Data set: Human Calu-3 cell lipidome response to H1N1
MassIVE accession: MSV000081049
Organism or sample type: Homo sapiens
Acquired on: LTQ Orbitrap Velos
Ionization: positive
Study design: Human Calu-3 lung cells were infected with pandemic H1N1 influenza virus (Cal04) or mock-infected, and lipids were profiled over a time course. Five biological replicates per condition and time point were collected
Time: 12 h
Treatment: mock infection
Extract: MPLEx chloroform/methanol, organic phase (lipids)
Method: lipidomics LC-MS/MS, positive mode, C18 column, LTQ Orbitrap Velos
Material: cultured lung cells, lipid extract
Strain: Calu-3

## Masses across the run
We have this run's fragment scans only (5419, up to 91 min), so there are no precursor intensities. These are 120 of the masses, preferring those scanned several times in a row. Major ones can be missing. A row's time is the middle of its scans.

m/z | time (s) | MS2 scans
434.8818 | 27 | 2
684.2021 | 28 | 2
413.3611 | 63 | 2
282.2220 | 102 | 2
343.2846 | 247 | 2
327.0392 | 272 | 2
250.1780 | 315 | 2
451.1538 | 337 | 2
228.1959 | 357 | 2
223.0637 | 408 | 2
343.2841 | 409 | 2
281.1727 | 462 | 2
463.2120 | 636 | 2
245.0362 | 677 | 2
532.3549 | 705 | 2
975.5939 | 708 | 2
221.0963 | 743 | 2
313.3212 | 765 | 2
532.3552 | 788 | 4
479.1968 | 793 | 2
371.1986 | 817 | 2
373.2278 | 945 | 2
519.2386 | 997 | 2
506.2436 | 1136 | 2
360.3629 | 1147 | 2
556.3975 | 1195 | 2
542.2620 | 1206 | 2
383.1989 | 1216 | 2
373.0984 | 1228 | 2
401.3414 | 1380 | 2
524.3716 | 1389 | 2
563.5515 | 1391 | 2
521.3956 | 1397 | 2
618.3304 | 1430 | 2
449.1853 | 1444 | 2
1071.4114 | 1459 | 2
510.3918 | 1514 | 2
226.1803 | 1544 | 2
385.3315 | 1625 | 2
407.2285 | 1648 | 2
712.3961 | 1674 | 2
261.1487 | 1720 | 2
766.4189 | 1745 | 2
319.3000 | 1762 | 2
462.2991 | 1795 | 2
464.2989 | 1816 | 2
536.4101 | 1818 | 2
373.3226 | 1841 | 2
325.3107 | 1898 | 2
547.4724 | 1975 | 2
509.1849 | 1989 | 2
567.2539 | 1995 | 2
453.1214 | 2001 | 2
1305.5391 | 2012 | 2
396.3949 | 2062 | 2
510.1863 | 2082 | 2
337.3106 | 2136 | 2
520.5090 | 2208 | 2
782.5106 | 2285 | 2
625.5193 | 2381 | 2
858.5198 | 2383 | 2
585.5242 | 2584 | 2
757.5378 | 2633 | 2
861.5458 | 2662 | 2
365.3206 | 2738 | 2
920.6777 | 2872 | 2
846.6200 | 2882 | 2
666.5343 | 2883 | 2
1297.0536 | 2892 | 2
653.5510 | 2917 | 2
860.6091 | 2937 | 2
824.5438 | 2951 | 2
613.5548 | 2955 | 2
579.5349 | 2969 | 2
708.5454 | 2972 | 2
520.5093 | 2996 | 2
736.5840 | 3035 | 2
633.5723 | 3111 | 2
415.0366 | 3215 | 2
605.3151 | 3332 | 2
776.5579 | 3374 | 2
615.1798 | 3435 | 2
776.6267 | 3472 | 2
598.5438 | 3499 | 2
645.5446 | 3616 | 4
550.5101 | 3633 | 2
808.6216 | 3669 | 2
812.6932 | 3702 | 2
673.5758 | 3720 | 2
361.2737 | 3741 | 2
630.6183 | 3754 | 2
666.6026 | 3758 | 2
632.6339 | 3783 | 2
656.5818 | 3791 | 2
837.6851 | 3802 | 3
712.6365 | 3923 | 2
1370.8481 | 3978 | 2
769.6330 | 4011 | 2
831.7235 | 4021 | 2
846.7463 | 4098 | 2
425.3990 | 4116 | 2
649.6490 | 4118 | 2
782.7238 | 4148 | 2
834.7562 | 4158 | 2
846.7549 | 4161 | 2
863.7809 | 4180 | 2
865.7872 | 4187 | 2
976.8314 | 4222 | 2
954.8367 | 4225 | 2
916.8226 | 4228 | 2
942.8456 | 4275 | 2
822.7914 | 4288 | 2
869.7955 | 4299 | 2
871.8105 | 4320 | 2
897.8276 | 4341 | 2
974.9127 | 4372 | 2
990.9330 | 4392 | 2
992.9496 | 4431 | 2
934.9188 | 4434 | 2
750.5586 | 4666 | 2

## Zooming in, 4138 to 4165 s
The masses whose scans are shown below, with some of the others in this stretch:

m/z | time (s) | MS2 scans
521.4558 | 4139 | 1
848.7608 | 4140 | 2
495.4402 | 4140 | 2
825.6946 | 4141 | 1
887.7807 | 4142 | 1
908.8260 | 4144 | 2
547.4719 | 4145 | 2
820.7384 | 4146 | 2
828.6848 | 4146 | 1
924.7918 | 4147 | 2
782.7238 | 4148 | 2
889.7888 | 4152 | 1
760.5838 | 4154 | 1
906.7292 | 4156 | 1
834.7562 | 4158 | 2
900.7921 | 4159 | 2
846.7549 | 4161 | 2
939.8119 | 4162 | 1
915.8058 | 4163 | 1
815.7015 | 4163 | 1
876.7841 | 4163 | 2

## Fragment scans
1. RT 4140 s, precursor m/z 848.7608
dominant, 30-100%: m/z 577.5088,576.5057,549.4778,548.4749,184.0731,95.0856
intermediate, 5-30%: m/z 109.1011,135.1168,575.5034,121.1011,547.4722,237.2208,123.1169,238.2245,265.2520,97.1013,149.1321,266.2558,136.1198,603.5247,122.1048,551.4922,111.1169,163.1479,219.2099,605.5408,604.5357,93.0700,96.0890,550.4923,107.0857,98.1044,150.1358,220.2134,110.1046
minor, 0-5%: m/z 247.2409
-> Fragments with one fitting formula: 163.1479 C12H19+, 149.1321 C11H17+, 135.1168 C10H15+, 123.1169 C9H15+, 121.1011 C9H13+, 111.1169 C8H15+, 109.1011 C8H13+, 107.0857 C8H11+, 97.1013 C7H13+, 95.0856 C7H11+, 93.0700 C7H9+. No confident formula. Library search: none.

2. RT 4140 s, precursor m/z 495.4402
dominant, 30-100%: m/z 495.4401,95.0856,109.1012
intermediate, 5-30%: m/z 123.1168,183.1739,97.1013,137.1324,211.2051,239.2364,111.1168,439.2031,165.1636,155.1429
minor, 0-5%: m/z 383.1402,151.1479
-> The ion is C31H59O4+. Class: Glycerolipids.
Peak assignments: 495.4401 C31H59O4+ precursor; 239.2364 C16H31O+; 211.2051 C14H27O+; 183.1739 C12H23O+; 165.1636 C12H21+; 155.1429 C10H19O+; 137.1324 C10H17+; 123.1168 C9H15+; 111.1168 C8H15+; 109.1012 C8H13+; 97.1013 C7H13+; 95.0856 C7H11+

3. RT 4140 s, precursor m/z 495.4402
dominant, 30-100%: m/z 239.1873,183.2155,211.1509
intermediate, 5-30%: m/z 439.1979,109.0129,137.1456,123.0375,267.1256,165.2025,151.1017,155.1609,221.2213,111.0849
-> The ion is C31H59O4+. This scan alone may not settle the call.

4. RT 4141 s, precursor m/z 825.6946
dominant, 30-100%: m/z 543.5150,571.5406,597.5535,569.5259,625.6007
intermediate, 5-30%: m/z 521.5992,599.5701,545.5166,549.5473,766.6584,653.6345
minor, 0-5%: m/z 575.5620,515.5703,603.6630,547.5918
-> Ion C51H94NaO6+, likely [M+Na]+ of C51H94O6; structure open. Class: Glycerolipids. This scan alone may not settle the call.
Peak assignments: 571.5406 C37H72NaO2+; 569.5259 C37H70NaO2+; 543.5150 C37H67O2+

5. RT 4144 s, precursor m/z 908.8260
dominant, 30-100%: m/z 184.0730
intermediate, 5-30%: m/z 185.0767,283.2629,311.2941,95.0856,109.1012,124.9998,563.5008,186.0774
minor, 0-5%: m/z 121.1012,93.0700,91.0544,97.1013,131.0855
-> Fragments with one fitting formula: 109.1012 C8H13+, 95.0856 C7H11+. No confident formula. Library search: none.

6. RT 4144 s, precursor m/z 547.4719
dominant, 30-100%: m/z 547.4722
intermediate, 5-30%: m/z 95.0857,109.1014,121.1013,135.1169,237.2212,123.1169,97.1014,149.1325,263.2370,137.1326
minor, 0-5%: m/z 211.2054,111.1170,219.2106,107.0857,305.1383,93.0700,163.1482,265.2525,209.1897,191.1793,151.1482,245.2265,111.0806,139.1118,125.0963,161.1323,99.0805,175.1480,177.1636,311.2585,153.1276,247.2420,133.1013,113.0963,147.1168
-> The ion is C35H63O4+. Class: Glycerolipids.
Peak assignments: 547.4722 C35H63O4+ precursor; 311.2585 C19H35O3+; 265.2525 C18H33O+; 263.2370 C18H31O+; 247.2420 C18H31+; 245.2265 C18H29+; 237.2212 C16H29O+; 219.2106 C16H27+; 211.2054 C14H27O+; 209.1897 C14H25O+; 191.1793 C14H23+; 177.1636 C13H21+; 175.1480 C13H19+; 163.1482 C12H19+; 161.1323 C12H17+; 153.1276 C10H17O+; 151.1482 C11H19+; 149.1325 C11H17+; 147.1168 C11H15+; 139.1118 C9H15O+; 137.1326 C10H17+; 135.1169 C10H15+; 133.1013 C10H13+; 125.0963 C8H13O+; 123.1169 C9H15+; 121.1013 C9H13+; 113.0963 C7H13O+; 111.1170 C8H15+; 111.0806 C7H11O+; 109.1014 C8H13+; 107.0857 C8H11+; 99.0805 C6H11O+; 97.1014 C7H13+; 95.0857 C7H11+; 93.0700 C7H9+

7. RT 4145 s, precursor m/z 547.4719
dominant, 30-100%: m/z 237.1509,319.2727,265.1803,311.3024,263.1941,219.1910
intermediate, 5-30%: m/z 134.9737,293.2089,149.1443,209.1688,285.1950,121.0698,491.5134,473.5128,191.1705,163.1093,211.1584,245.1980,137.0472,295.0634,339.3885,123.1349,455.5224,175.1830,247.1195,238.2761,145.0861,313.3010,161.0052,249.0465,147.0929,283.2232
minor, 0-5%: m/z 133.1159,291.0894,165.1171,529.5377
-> The ion is C35H63O4+. This scan alone may not settle the call.

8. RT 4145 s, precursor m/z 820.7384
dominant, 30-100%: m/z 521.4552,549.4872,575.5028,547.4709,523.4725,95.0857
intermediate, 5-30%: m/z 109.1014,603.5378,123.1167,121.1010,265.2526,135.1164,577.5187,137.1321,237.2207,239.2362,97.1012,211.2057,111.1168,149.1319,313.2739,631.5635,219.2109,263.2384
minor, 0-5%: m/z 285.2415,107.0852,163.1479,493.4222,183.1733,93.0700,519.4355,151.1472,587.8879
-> Elutes with scan 4, and together they fit one molecule, C51H94O6, as [M+Na]+ there and [M+NH4]+ here. [M+NH4]+ of TG 48:2, C51H94O6 (rule-based lipid annotation).
Peak assignments: 631.5635 C41H75O4+; 603.5378 C39H71O4+; 577.5187 C37H69O4+; 575.5028 C37H67O4+; 549.4872 C35H65O4+; 547.4709 C35H63O4+; 523.4725 C33H63O4+; 521.4552 C33H61O4+; 313.2739 C19H37O3+; 285.2415 C17H33O3+; 265.2526 C18H33O+; 239.2362 C16H31O+; 237.2207 C16H29O+; 219.2109 C16H27+; 211.2057 C14H27O+; 149.1319 C11H17+; 137.1321 C10H17+; 135.1164 C10H15+; 123.1167 C9H15+; 121.1010 C9H13+; 111.1168 C8H15+; 109.1014 C8H13+; 107.0852 C8H11+; 97.1012 C7H13+; 95.0857 C7H11+

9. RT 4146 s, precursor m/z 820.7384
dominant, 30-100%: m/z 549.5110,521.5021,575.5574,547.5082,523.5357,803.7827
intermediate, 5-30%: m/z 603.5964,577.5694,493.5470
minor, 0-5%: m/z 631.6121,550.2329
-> Elutes with scan 4, and the two masses fit one molecule, C51H94O6, as [M+Na]+ there and [M+NH4]+ here. That would make the ion C51H98NO6+.

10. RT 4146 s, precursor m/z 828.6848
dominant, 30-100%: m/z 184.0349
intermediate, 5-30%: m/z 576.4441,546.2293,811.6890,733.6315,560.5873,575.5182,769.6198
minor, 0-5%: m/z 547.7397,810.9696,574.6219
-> Tentative composition C48H95NO7P+. This scan alone may not settle the call.

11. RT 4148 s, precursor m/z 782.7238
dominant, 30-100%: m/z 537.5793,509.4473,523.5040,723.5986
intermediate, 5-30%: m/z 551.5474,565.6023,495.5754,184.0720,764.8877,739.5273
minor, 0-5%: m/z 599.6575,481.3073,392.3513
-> Tentative composition C48H96NO6+.

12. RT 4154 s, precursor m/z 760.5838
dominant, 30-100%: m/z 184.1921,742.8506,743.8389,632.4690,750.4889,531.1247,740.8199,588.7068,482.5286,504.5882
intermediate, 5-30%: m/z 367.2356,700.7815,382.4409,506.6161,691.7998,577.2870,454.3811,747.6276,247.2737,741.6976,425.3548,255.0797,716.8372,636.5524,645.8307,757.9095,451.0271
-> Tentative composition C42H83NO8P+.

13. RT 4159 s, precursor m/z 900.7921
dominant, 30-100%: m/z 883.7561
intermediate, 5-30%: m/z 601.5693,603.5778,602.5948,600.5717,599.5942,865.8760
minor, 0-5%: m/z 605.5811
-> Tentative composition C57H104NO6+. What was isolated is the M+2 isotope of that ion.

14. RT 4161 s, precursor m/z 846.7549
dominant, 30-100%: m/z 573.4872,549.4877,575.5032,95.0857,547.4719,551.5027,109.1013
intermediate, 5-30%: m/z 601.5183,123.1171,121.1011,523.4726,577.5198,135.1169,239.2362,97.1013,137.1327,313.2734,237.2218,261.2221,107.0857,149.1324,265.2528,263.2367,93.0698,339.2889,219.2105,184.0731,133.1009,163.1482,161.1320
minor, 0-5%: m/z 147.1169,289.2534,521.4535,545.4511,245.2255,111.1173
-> Lipid: TG 50:3 (C53H96O6, [M+NH4]+).
Peak assignments: 601.5183 C39H69O4+; 577.5198 C37H69O4+; 575.5032 C37H67O4+; 573.4872 C37H65O4+; 551.5027 C35H67O4+; 549.4877 C35H65O4+; 547.4719 C35H63O4+; 523.4726 C33H63O4+; 339.2889 C21H39O3+; 313.2734 C19H37O3+; 289.2534 C20H33O+; 265.2528 C18H33O+; 263.2367 C18H31O+; 261.2221 C18H29O+; 245.2255 C18H29+; 239.2362 C16H31O+; 237.2218 C16H29O+; 219.2105 C16H27+; 163.1482 C12H19+; 161.1320 C12H17+; 149.1324 C11H17+; 147.1169 C11H15+; 137.1327 C10H17+; 135.1169 C10H15+; 133.1009 C10H13+; 123.1171 C9H15+; 121.1011 C9H13+; 111.1173 C8H15+; 109.1013 C8H13+; 107.0857 C8H11+; 97.1013 C7H13+; 95.0857 C7H11+; 93.0698 C7H9+

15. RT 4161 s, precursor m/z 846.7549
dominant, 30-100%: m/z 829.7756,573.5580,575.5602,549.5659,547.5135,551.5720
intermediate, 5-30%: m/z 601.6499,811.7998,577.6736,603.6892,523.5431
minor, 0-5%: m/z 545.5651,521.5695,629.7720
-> Tentative composition C53H100NO6+.

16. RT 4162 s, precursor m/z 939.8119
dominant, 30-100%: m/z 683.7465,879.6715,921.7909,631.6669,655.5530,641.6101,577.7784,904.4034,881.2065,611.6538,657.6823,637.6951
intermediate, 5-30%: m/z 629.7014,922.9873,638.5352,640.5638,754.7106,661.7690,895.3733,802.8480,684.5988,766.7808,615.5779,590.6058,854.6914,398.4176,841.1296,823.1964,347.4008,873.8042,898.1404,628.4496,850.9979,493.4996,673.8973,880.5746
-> Tentative composition C59H107N2O6+. This ion alone may not settle the call.

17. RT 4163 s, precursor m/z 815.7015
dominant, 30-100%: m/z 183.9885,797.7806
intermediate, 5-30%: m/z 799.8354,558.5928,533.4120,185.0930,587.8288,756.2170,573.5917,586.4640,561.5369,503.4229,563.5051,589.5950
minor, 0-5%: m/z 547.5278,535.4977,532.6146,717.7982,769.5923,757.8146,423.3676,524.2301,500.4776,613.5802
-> Tentative composition C47H96N2O6P+.

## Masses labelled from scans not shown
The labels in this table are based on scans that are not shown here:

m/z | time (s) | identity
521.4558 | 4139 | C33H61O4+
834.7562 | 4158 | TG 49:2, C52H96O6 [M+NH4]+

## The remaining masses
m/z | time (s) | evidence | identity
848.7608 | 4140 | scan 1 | not assigned
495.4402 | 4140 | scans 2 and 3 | C31H59O4+
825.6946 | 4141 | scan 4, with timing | probably [M+Na]+ of the molecule that gives 820.7384 (TG 48:2)
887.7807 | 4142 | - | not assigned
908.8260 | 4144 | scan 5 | not assigned
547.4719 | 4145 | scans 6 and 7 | C35H63O4+
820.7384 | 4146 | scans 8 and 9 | TG 48:2, C51H94O6 [M+NH4]+
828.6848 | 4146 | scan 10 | tentatively C48H95NO7P+
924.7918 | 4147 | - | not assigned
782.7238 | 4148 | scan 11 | tentatively C48H96NO6+
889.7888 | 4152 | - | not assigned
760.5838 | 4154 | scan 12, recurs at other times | tentatively C42H83NO8P+ (perhaps background, or a peak's tail)
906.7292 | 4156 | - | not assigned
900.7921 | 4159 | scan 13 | perhaps an isotope peak of C57H104NO6+
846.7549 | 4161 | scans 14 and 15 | TG 50:3, C53H96O6 [M+NH4]+
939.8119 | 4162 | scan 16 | tentatively C59H107N2O6+
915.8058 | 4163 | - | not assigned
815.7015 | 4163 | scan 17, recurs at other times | tentatively C47H96N2O6P+ (perhaps background, or a peak's tail)
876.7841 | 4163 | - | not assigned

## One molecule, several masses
- At 4146 s, 2 masses probably come from one molecule, TG 48:2 (C51H94O6): 820.7384 [M+NH4]+ and 825.6946 [M+Na]+.